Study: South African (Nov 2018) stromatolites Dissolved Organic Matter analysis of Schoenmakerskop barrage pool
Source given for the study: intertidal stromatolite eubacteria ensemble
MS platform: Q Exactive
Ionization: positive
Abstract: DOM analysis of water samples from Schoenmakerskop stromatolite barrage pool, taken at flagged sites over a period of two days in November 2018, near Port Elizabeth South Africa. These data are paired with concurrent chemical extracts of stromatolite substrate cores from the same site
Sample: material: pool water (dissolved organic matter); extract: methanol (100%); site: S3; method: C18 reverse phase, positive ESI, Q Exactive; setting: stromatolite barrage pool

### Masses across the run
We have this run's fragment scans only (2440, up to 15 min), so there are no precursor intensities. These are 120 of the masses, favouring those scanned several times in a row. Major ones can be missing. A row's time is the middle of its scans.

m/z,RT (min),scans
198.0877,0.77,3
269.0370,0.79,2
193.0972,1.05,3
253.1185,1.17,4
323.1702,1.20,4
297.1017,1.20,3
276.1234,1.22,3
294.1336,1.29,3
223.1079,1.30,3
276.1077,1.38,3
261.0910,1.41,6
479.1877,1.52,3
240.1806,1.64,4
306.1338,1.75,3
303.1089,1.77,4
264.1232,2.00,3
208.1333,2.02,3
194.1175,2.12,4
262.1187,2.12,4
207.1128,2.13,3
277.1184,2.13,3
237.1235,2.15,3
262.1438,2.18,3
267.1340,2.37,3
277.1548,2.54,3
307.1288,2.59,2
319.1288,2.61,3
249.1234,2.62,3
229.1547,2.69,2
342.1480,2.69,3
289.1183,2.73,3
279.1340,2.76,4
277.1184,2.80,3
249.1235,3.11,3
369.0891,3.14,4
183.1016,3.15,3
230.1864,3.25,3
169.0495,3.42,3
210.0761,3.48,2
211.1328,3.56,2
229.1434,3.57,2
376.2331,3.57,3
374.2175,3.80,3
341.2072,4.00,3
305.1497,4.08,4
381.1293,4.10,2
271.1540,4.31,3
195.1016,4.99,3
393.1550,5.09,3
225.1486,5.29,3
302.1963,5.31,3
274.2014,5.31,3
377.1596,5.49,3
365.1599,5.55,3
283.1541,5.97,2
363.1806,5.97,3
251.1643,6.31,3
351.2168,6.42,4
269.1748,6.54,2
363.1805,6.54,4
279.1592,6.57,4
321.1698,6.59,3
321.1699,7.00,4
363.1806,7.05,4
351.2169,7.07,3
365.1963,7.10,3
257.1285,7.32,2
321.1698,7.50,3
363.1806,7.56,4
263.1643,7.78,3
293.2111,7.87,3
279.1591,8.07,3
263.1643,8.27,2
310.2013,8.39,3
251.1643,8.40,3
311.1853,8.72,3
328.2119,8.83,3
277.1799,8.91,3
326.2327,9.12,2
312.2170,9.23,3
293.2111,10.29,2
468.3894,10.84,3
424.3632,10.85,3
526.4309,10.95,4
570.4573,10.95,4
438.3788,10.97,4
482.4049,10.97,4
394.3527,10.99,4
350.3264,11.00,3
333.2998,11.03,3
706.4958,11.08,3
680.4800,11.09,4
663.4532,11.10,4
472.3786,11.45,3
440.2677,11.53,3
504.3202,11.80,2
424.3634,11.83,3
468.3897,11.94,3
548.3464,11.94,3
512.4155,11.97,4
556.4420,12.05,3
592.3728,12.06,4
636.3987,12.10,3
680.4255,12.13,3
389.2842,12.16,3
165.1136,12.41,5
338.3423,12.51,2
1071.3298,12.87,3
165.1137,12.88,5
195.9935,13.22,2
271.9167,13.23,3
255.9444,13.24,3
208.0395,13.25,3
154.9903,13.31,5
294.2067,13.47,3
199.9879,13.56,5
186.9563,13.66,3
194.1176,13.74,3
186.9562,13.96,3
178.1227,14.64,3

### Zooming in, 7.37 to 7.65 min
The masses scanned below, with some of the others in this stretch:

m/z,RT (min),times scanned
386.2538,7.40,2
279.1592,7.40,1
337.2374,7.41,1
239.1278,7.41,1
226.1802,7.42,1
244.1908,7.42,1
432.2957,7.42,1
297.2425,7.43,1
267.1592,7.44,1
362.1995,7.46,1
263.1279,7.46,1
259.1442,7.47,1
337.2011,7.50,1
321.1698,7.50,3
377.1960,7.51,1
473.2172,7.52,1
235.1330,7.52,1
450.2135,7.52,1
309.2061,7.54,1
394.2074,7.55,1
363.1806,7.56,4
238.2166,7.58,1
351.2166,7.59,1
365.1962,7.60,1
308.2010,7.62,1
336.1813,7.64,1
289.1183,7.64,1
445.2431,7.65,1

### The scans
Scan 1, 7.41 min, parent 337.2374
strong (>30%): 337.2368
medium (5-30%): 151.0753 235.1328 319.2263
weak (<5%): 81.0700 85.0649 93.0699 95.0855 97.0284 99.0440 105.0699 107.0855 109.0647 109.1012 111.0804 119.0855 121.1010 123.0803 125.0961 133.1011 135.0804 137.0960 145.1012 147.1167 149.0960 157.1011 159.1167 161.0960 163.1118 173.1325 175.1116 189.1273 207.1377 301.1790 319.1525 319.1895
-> Composition C20H33O4+; not identified further. Confidence 0.98.
Fragment ions: 337.2368: C20H33O4+ precursor; 319.2263: C20H31O3+ loss of H2O; 235.1328: C14H19O3+ loss of C6H14O; 207.1377: C13H19O2+ loss of C7H14O2; 189.1273: C13H17O+ loss of C7H16O3; 175.1116: C12H15O+ loss of C8H18O3; 173.1325: C13H17+ loss of C7H16O4; 163.1118: C11H15O+ loss of C9H18O3; 161.0960: C11H13O+ loss of C9H20O3; 159.1167: C12H15+ loss of C8H18O4; 157.1011: C12H13+; 151.0753: C9H11O2+ loss of C11H22O2; 149.0960: C10H13O+ loss of C10H20O3; 147.1167: C11H15+ loss of C9H18O4; 145.1012: C11H13+ loss of C9H20O4; 137.0960: C9H13O+; 135.0804: C9H11O+; 133.1011: C10H13+; 125.0961: C8H13O+; 123.0803: C8H11O+; 119.0855: C9H11+; 111.0804: C7H11O+; 109.1012: C8H13+; 109.0647: C7H9O+; 107.0855: C8H11+; 105.0699: C8H9+; 99.0440: C5H7O2+; 97.0284: C5H5O2+; 95.0855: C7H11+; 93.0699: C7H9+; 85.0649: C5H9O+; 81.0700: C6H9+

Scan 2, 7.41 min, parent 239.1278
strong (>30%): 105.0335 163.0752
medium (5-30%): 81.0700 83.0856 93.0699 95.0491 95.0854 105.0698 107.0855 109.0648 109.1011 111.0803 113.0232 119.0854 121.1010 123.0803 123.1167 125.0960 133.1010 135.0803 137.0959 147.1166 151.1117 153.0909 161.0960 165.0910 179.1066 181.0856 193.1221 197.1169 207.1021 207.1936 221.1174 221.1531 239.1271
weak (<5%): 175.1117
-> Ion C13H19O4+, likely [M+H]+ of C13H18O4; structure open. Confidence 0.98. Likely class: Benzene and substituted derivatives.
Fragment ions: 239.1271: C13H19O4+ precursor; 221.1174: C13H17O3+ loss of H2O; 207.1021: C12H15O3+ loss of CH4O; 197.1169: C11H17O3+ loss of C2H2O; 193.1221: C12H17O2+ loss of CH2O2; 181.0856: C10H13O3+ loss of C3H6O; 179.1066: C11H15O2+ loss of C2H4O2; 175.1117: C12H15O+ loss of CH2O2 + H2O; 165.0910: C10H13O2+ loss of C3H6O2; 163.0752: C10H11O2+ loss of C3H8O2; 161.0960: C11H13O+ loss of C2H6O3; 153.0909: C9H13O2+ loss of C4H6O2; 151.1117: C10H15O+ loss of C3H4O3; 147.1166: C11H15+ loss of C2H4O4; 137.0959: C9H13O+ loss of C4H6O3; 135.0803: C9H11O+ loss of C4H8O3; 133.1010: C10H13+ loss of C3H6O4; 125.0960: C8H13O+ loss of C5H6O3; 123.1167: C9H15+ loss of C4H4O4; 123.0803: C8H11O+ loss of C5H8O3; 119.0854: C9H11+ loss of C4H8O4; 113.0232: C5H5O3+ loss of C8H14O; 111.0803: C7H11O+ loss of C6H8O3; 109.1011: C8H13+ loss of C5H6O4; 109.0648: C7H9O+ loss of C6H10O3; 107.0855: C8H11+ loss of C5H8O4; 105.0698: C8H9+ loss of C5H10O4; 105.0335: C7H5O+ loss of C6H14O3; 95.0854: C7H11+ loss of C6H8O4; 95.0491: C6H7O+ loss of C7H12O3; 93.0699: C7H9+ loss of C6H10O4; 83.0856: C6H11+ loss of C7H8O4; 81.0700: C6H9+ loss of C7H10O4

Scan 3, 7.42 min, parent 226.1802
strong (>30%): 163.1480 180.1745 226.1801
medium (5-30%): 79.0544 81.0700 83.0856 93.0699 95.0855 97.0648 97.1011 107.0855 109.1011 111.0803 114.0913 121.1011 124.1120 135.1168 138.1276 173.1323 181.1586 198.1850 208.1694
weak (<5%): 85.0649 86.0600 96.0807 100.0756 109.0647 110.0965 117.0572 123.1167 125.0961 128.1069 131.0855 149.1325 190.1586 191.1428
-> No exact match. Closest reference: Brassylic acid, O=C(O)CCCCCCCCCCCC(=O)O ([M+H-H2O]+ 227.1642), shifted by -0.9840 (+HN -O). That gives C13H24NO2+. Most simply O replaced by NH (such as acid to amide), position undetermined. The link is tentative.
Fragment ions: 226.1801: C13H24NO2+ precursor; 208.1694: C13H22NO+ loss of H2O; 191.1428: C13H19O+ loss of H2O + NH3; 190.1586: C13H20N+ loss of 2 H2O; 181.1586: C12H21O+ loss of CH3NO; 180.1745: C12H22N+ loss of CH2O2; 173.1323: C13H17+ loss of 2 H2O + NH3; 163.1480: C12H19+ loss of CH5NO2; 149.1325: C11H17+ loss of C2H7NO2; 138.1276: C9H16N+ loss of C4H8O2; 135.1168: C10H15+ loss of C3H9NO2; 131.0855: C10H11+; 128.1069: C7H14NO+ loss of C6H10O; 125.0961: C8H13O+ loss of C5H11NO; 124.1120: C8H14N+ loss of C5H10O2; 123.1167: C9H15+ loss of C4H9NO2; 114.0913: C6H12NO+ loss of C7H12O; 111.0803: C7H11O+ loss of C6H13NO; 110.0965: C7H12N+ loss of C6H12O2; 109.1011: C8H13+ loss of C5H11NO2; 107.0855: C8H11+ loss of C5H13NO2; 100.0756: C5H10NO+ loss of C8H14O; 97.1011: C7H13+ loss of C6H11NO2; 97.0648: C6H9O+ loss of C7H15NO; 96.0807: C6H10N+ loss of C7H14O2; 95.0855: C7H11+ loss of C6H13NO2; 93.0699: C7H9+ loss of C6H15NO2; 85.0649: C5H9O+ loss of C8H15NO; 83.0856: C6H11+ loss of C7H13NO2; 81.0700: C6H9+ loss of C7H15NO2; 79.0544: C6H7+ loss of C7H17NO2

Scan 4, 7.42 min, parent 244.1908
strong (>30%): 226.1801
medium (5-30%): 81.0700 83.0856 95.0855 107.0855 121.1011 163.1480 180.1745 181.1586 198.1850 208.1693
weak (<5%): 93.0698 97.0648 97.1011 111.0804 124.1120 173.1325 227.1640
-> Ion C13H26NO3+, likely [M+H]+ of C13H25NO3; structure open. Confidence 0.99. Likely class: Fatty Acyls.
Possible structures for C13H25NO3 [M+H]+ (probability): 13-amino-13-oxotridecanoic acid, NC(=O)CCCCCCCCCCCC(=O)O (in silico), p=0.21; not listed, p=0.79
Fragment ions: 226.1801: C13H24NO2+ loss of H2O; 208.1693: C13H22NO+ loss of 2 H2O; 198.1850: C12H24NO+ loss of CH2O2; 181.1586: C12H21O+ loss of CH5NO2; 180.1745: C12H22N+ loss of CH2O2 + H2O; 173.1325: C13H17+; 163.1480: C12H19+; 107.0855: C8H11+; 97.1011: C7H13+ loss of C6H13NO3; 95.0855: C7H11+ loss of C6H15NO3; 83.0856: C6H11+ loss of C7H15NO3; 81.0700: C6H9+ loss of C7H17NO3

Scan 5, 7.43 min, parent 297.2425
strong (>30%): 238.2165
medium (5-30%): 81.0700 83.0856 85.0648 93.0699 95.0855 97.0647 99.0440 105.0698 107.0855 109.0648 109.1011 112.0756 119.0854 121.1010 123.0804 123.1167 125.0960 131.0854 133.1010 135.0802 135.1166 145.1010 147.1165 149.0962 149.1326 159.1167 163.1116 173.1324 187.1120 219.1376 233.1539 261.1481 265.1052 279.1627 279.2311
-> Composition C18H33O3+; not identified further. Confidence 1.00.
Fragment ions: 279.2311: C18H31O2+ loss of H2O; 163.1116: C11H15O+; 159.1167: C12H15+; 149.1326: C11H17+ loss of C7H16O3; 149.0962: C10H13O+; 147.1165: C11H15+; 145.1010: C11H13+; 135.1166: C10H15+ loss of C8H18O3; 135.0802: C9H11O+; 133.1010: C10H13+; 131.0854: C10H11+; 125.0960: C8H13O+ loss of C10H20O2; 123.1167: C9H15+ loss of C9H18O3; 123.0804: C8H11O+ loss of C10H22O2; 119.0854: C9H11+; 109.1011: C8H13+ loss of C10H20O3; 109.0648: C7H9O+ loss of C11H24O2; 107.0855: C8H11+ loss of C10H22O3; 105.0698: C8H9+; 99.0440: C5H7O2+ loss of C13H26O; 97.0647: C6H9O+; 95.0855: C7H11+; 93.0699: C7H9+; 85.0648: C5H9O+; 83.0856: C6H11+; 81.0700: C6H9+

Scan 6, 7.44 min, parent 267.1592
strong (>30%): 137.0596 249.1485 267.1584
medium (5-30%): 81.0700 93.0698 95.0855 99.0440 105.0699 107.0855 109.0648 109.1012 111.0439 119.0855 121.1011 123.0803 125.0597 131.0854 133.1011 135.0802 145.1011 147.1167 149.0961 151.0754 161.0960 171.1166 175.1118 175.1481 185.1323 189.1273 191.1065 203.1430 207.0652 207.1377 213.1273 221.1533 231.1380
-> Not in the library, but it fragments like parthenolide (C=C1C(=O)OC2C1CCC(C)=CCCC1(C)OC21) offset by +18.0106 = +H2O. That gives C15H23O4+. Treat the relationship as a lead only.
Fragment ions: 267.1584: C15H23O4+ precursor; 249.1485: C15H21O3+ loss of H2O; 231.1380: C15H19O2+ loss of 2 H2O; 221.1533: C14H21O2+ loss of CH2O2; 213.1273: C15H17O+ loss of 3 H2O; 207.1377: C13H19O2+ loss of C2H4O2; 203.1430: C14H19O+ loss of CH2O2 + H2O; 191.1065: C12H15O2+ loss of C3H8O2; 189.1273: C13H17O+ loss of C2H6O3; 185.1323: C14H17+; 175.1481: C13H19+ loss of C2H4O4; 175.1118: C12H15O+ loss of C3H8O3; 171.1166: C13H15+; 161.0960: C11H13O+ loss of C4H10O3; 151.0754: C9H11O2+ loss of C6H12O2; 149.0961: C10H13O+ loss of C5H10O3; 147.1167: C11H15+ loss of C4H8O4; 145.1011: C11H13+ loss of C4H10O4; 137.0596: C8H9O2+ loss of C7H14O2; 135.0802: C9H11O+ loss of C6H12O3; 133.1011: C10H13+ loss of C5H10O4; 131.0854: C10H11+ loss of C5H12O4; 123.0803: C8H11O+ loss of C7H12O3; 119.0855: C9H11+ loss of C6H12O4; 109.1012: C8H13+ loss of C7H10O4; 109.0648: C7H9O+ loss of C8H14O3; 107.0855: C8H11+ loss of C7H12O4; 105.0699: C8H9+ loss of C7H14O4; 95.0855: C7H11+ loss of C8H12O4; 93.0698: C7H9+ loss of C8H14O4; 81.0700: C6H9+ loss of C9H14O4

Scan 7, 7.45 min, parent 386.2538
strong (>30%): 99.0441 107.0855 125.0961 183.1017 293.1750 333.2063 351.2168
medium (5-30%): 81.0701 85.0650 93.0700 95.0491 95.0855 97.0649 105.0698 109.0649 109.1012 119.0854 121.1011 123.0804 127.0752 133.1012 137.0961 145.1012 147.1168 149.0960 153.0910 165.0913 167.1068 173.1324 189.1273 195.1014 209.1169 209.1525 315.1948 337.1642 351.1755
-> Ion formula probably C20H36NO6+. Confidence 0.85.
Fragment ions: 351.2168: C20H31O5+ loss of H2O + NH3; 333.2063: C20H29O4+ loss of 2 H2O + NH3; 315.1948: C20H27O3+; 293.1750: C17H25O4+; 209.1525: C13H21O2+ loss of C7H15NO4; 209.1169: C12H17O3+ loss of C8H19NO3; 195.1014: C11H15O3+ loss of C9H21NO3; 189.1273: C13H17O+; 183.1017: C10H15O3+; 173.1324: C13H17+; 167.1068: C10H15O2+; 165.0913: C10H13O2+; 153.0910: C9H13O2+; 149.0960: C10H13O+; 147.1168: C11H15+; 145.1012: C11H13+; 137.0961: C9H13O+; 133.1012: C10H13+; 127.0752: C7H11O2+; 125.0961: C8H13O+; 123.0804: C8H11O+; 119.0854: C9H11+; 109.1012: C8H13+; 109.0649: C7H9O+; 107.0855: C8H11+; 105.0698: C8H9+; 99.0441: C5H7O2+; 97.0649: C6H9O+; 95.0855: C7H11+; 95.0491: C6H7O+; 93.0700: C7H9+; 85.0650: C5H9O+; 81.0701: C6H9+

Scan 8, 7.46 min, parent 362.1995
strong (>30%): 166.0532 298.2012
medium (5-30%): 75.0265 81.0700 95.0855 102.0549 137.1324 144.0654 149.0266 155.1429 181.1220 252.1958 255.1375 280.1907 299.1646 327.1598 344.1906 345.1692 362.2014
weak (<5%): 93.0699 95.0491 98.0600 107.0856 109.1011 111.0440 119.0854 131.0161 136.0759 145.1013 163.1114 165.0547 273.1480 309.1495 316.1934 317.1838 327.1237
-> Ion formula probably C17H32NO5S+. Confidence 0.61.
Fragment ions: 362.2014: C17H32NO5S+ precursor; 298.2012: C16H28NO4+ loss of CH4OS; 280.1907: C16H26NO3+; 252.1958: C15H26NO2+ loss of C2H6O3S; 181.1220: C11H17O2+ loss of C6H15NO3S; 166.0532: C5H12NO3S+ loss of C12H20O2; 155.1429: C10H19O+; 149.0266: C5H9O3S+; 144.0654: C6H10NO3+; 137.1324: C10H17+; 136.0759: C8H10NO+; 102.0549: C4H8NO2+; 98.0600: C5H8NO+; 95.0855: C7H11+; 81.0700: C6H9+; 75.0265: C3H7S+

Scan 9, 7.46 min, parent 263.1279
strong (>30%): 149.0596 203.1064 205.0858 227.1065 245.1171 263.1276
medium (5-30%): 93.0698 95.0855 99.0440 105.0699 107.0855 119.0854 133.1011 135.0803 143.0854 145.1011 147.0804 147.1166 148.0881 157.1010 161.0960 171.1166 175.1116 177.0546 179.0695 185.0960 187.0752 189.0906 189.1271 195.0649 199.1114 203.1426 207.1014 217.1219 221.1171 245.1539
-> Composition C15H19O4+; not identified further. Confidence 1.00.
Fragment ions: 263.1276: C15H19O4+ precursor; 245.1171: C15H17O3+ loss of H2O; 227.1065: C15H15O2+ loss of 2 H2O; 221.1171: C13H17O3+ loss of C2H2O; 217.1219: C14H17O2+ loss of CH2O2; 207.1014: C12H15O3+ loss of C3H4O; 205.0858: C12H13O3+ loss of C3H6O; 203.1064: C13H15O2+ loss of C2H4O2; 199.1114: C14H15O+ loss of CH2O2 + H2O; 195.0649: C10H11O4+ loss of C5H8; 189.1271: C13H17O+ loss of C2H2O3; 189.0906: C12H13O2+ loss of C3H6O2; 187.0752: C12H11O2+ loss of C3H8O2; 185.0960: C13H13O+ loss of C2H6O3; 179.0695: C10H11O3+ loss of C5H8O; 177.0546: C10H9O3+ loss of C5H10O; 175.1116: C12H15O+ loss of C3H4O3; 171.1166: C13H15+ loss of C2H4O4; 161.0960: C11H13O+ loss of C4H6O3; 157.1010: C12H13+ loss of C3H6O4; 149.0596: C9H9O2+ loss of C6H10O2; 148.0881: C10H12O+•; 147.1166: C11H15+ loss of C4H4O4; 147.0804: C10H11O+ loss of C5H8O3; 145.1011: C11H13+ loss of C4H6O4; 143.0854: C11H11+ loss of C4H8O4; 135.0803: C9H11O+ loss of C6H8O3; 133.1011: C10H13+ loss of C5H6O4; 119.0854: C9H11+ loss of C6H8O4; 107.0855: C8H11+ loss of C7H8O4; 105.0699: C8H9+ loss of C7H10O4; 99.0440: C5H7O2+ loss of C10H12O2; 95.0855: C7H11+ loss of C8H8O4; 93.0698: C7H9+ loss of C8H10O4

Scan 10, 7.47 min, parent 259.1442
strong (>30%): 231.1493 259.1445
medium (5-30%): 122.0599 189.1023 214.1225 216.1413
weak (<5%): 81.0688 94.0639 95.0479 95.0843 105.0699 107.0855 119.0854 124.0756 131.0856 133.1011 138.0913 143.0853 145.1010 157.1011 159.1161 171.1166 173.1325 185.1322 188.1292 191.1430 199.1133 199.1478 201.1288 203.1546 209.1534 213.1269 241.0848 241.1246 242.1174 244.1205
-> Ion C15H19N2O2+, likely [M+H]+ of C15H18N2O2; structure open. Confidence 0.88.
Fragment ions: 259.1445: C15H19N2O2+ precursor; 231.1493: C14H19N2O+ loss of CO; 214.1225: C14H16NO+ loss of CH3NO; 203.1546: C13H19N2+ loss of C2O2; 189.1023: C11H13N2O+ loss of C4H6O; 173.1325: C13H17+ loss of C2H2N2O2; 138.0913: C8H12NO+ loss of C7H7NO; 133.1011: C10H13+ loss of C5H6N2O2; 122.0599: C7H8NO+ loss of C8H11NO

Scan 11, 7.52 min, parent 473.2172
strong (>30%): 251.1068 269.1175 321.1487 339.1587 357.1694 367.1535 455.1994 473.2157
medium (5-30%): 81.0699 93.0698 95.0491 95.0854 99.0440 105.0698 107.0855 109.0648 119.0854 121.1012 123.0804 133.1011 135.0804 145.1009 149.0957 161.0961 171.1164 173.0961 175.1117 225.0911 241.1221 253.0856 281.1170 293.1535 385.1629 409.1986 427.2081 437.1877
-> Composition C26H33O8+; not identified further. Confidence 0.94.
Fragment ions: 473.2157: C26H33O8+ precursor; 367.1535: C22H23O5+ loss of C4H10O3; 357.1694: C21H25O5+ loss of C5H8O3; 339.1587: C21H23O4+ loss of C5H10O4; 321.1487: C21H21O3+ loss of C5H12O5; 293.1535: C20H21O2+ loss of C6H12O6; 281.1170: C18H17O3+ loss of C8H16O5; 269.1175: C17H17O3+; 253.0856: C16H13O3+; 251.1068: C17H15O2+; 241.1221: C16H17O2+; 225.0911: C15H13O2+; 175.1117: C12H15O+; 173.0961: C12H13O+; 171.1164: C13H15+; 161.0961: C11H13O+; 149.0957: C10H13O+; 145.1009: C11H13+; 135.0804: C9H11O+; 133.1011: C10H13+; 123.0804: C8H11O+; 119.0854: C9H11+; 109.0648: C7H9O+; 107.0855: C8H11+; 105.0698: C8H9+; 99.0440: C5H7O2+; 95.0854: C7H11+; 95.0491: C6H7O+; 93.0698: C7H9+; 81.0699: C6H9+

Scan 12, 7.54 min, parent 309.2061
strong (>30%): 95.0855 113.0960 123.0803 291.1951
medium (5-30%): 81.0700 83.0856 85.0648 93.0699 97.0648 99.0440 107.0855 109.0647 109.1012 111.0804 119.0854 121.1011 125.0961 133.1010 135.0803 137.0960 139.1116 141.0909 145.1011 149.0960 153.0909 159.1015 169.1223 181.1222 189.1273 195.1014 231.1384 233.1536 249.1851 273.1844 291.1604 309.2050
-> Composition C18H29O4+; not identified further. Confidence 0.98.
Fragment ions: 309.2050: C18H29O4+ precursor; 291.1951: C18H27O3+ loss of H2O; 273.1844: C18H25O2+ loss of 2 H2O; 249.1851: C16H25O2+ loss of C2H4O2; 233.1536: C15H21O2+ loss of C3H8O2; 231.1384: C15H19O2+; 195.1014: C11H15O3+ loss of C7H14O; 189.1273: C13H17O+ loss of C5H12O3; 181.1222: C11H17O2+ loss of C7H12O2; 169.1223: C10H17O2+ loss of C8H12O2; 159.1015: C8H15O3+ loss of C10H14O; 153.0909: C9H13O2+ loss of C9H16O2; 149.0960: C10H13O+ loss of C8H16O3; 145.1011: C11H13+ loss of C7H16O4; 141.0909: C8H13O2+ loss of C10H16O2; 139.1116: C9H15O+ loss of C9H14O3; 137.0960: C9H13O+ loss of C9H16O3; 135.0803: C9H11O+ loss of C9H18O3; 133.1010: C10H13+ loss of C8H16O4; 125.0961: C8H13O+ loss of C10H16O3; 123.0803: C8H11O+ loss of C10H18O3; 119.0854: C9H11+ loss of C9H18O4; 113.0960: C7H13O+ loss of C11H16O3; 111.0804: C7H11O+ loss of C11H18O3; 109.1012: C8H13+; 109.0647: C7H9O+; 107.0855: C8H11+; 99.0440: C5H7O2+; 97.0648: C6H9O+; 95.0855: C7H11+; 93.0699: C7H9+; 85.0648: C5H9O+; 83.0856: C6H11+; 81.0700: C6H9+

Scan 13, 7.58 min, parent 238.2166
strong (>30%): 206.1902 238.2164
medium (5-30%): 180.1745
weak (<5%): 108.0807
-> Composition C15H28NO+; not identified further. Confidence 1.00.
Fragment ions: 238.2164: C15H28NO+ precursor; 206.1902: C14H24N+ loss of CH4O; 180.1745: C12H22N+ loss of C3H6O; 108.0807: C7H10N+ loss of C8H18O

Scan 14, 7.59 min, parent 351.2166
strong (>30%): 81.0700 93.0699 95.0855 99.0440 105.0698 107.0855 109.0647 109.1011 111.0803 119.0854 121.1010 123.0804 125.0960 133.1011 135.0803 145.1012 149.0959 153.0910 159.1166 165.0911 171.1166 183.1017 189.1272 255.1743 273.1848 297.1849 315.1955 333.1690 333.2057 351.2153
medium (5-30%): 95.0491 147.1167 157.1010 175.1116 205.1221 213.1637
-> Composition C20H31O5+; not identified further. Confidence 1.00.
Fragment ions: 351.2153: C20H31O5+ precursor; 333.2057: C20H29O4+ loss of H2O; 315.1955: C20H27O3+ loss of 2 H2O; 297.1849: C20H25O2+ loss of 3 H2O; 273.1848: C18H25O2+ loss of C2H6O3; 255.1743: C18H23O+; 213.1637: C16H21+ loss of C4H10O5; 205.1221: C13H17O2+ loss of C7H14O3; 189.1272: C13H17O+ loss of C7H14O4; 183.1017: C10H15O3+ loss of C10H16O2; 175.1116: C12H15O+ loss of C8H16O4; 171.1166: C13H15+ loss of C7H16O5; 165.0911: C10H13O2+ loss of C10H18O3; 159.1166: C12H15+ loss of C8H16O5; 157.1010: C12H13+ loss of C8H18O5; 153.0910: C9H13O2+ loss of C11H18O3; 149.0959: C10H13O+; 147.1167: C11H15+; 145.1012: C11H13+; 135.0803: C9H11O+; 133.1011: C10H13+; 125.0960: C8H13O+; 123.0804: C8H11O+; 119.0854: C9H11+; 111.0803: C7H11O+; 109.1011: C8H13+; 109.0647: C7H9O+; 107.0855: C8H11+; 105.0698: C8H9+; 99.0440: C5H7O2+; 95.0855: C7H11+; 95.0491: C6H7O+; 93.0699: C7H9+; 81.0700: C6H9+

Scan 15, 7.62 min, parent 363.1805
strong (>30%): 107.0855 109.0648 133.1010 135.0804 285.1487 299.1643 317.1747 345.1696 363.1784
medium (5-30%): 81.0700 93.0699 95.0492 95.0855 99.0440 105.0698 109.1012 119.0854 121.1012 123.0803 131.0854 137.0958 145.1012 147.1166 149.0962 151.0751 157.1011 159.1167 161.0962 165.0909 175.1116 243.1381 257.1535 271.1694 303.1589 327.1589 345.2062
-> Ion C20H27O6+, likely [M+H]+ of C20H26O6; structure open. Confidence 0.92.
Fragment ions: 363.1784: C20H27O6+ precursor; 345.1696: C20H25O5+ loss of H2O; 327.1589: C20H23O4+ loss of 2 H2O; 317.1747: C19H25O4+ loss of CH2O2; 303.1589: C18H23O4+ loss of C2H4O2; 299.1643: C19H23O3+ loss of CH2O2 + H2O; 285.1487: C18H21O3+ loss of C2H6O3; 271.1694: C18H23O2+ loss of C2H4O4; 257.1535: C17H21O2+ loss of C3H6O4; 243.1381: C16H19O2+ loss of C4H8O4; 175.1116: C12H15O+ loss of C8H12O5; 165.0909: C10H13O2+ loss of C10H14O4; 161.0962: C11H13O+; 159.1167: C12H15+; 157.1011: C12H13+; 151.0751: C9H11O2+; 149.0962: C10H13O+; 147.1166: C11H15+; 145.1012: C11H13+; 137.0958: C9H13O+; 135.0804: C9H11O+; 133.1010: C10H13+; 131.0854: C10H11+; 123.0803: C8H11O+; 119.0854: C9H11+; 109.1012: C8H13+; 109.0648: C7H9O+; 107.0855: C8H11+; 105.0698: C8H9+; 99.0440: C5H7O2+; 95.0855: C7H11+; 95.0492: C6H7O+; 93.0699: C7H9+; 81.0700: C6H9+

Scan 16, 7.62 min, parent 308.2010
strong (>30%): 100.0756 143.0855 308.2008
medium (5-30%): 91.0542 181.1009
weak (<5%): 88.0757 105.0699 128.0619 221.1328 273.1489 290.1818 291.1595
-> Composition C21H26NO+; not identified further. Confidence 1.00.
Possible structures for C21H27NO2 [M+H-H2O]+ (probability): CCC(=O)N(C)CC(C)C(O)(Cc1ccccc1)c1ccccc1, p=0.04; 3-methyl-4-morpholin-4-yl-1,2-diphenylbutan-2-ol, CC(CN1CCOCC1)C(O)(Cc1ccccc1)c1ccccc1, p=0.03; Norpropoxyphene, CCC(=O)OC(Cc1ccccc1)(c1ccccc1)C(C)CNC, p=0.03; not listed, p=0.90
Fragment ions: 308.2008: C21H26NO+ precursor; 181.1009: C14H13+ loss of C7H13NO; 143.0855: C11H11+ loss of C10H15NO; 100.0756: C5H10NO+; 91.0542: C7H7+

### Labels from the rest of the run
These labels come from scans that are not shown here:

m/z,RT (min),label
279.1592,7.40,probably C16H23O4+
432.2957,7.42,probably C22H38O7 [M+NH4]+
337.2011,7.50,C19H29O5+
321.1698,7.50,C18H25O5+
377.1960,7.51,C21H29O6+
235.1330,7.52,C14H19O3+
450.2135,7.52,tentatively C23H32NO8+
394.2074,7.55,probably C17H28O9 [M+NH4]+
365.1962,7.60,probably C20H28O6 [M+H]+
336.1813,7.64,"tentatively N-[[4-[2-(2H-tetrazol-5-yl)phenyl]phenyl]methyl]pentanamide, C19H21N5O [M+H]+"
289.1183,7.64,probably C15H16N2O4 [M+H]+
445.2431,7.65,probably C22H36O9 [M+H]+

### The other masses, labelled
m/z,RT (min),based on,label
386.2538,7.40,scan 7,tentatively C20H36NO6+
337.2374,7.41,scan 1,C20H33O4+
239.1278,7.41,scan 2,probably C13H18O4 [M+H]+
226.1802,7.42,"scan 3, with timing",probably [M+H-H2O]+ of the molecule that gives 244.1908 (C13H25NO3)
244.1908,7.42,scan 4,probably C13H25NO3 [M+H]+
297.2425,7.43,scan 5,C18H33O3+
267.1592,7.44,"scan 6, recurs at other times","C15H23O4+ (perhaps background, or a peak's tail)"
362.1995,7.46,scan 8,tentatively C17H32NO5S+
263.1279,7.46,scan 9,C15H19O4+
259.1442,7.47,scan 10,probably C15H18N2O2 [M+H]+
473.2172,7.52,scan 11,C26H33O8+
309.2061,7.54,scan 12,C18H29O4+
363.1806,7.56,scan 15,probably C20H26O6 [M+H]+
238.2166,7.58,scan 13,C15H28NO+
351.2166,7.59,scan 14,C20H31O5+
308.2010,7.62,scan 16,C21H26NO+

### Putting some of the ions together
- At 7.42 min, 2 masses probably come from one molecule, C13H25NO3: 244.1908 [M+H]+ and 226.1802 [M+H-H2O]+.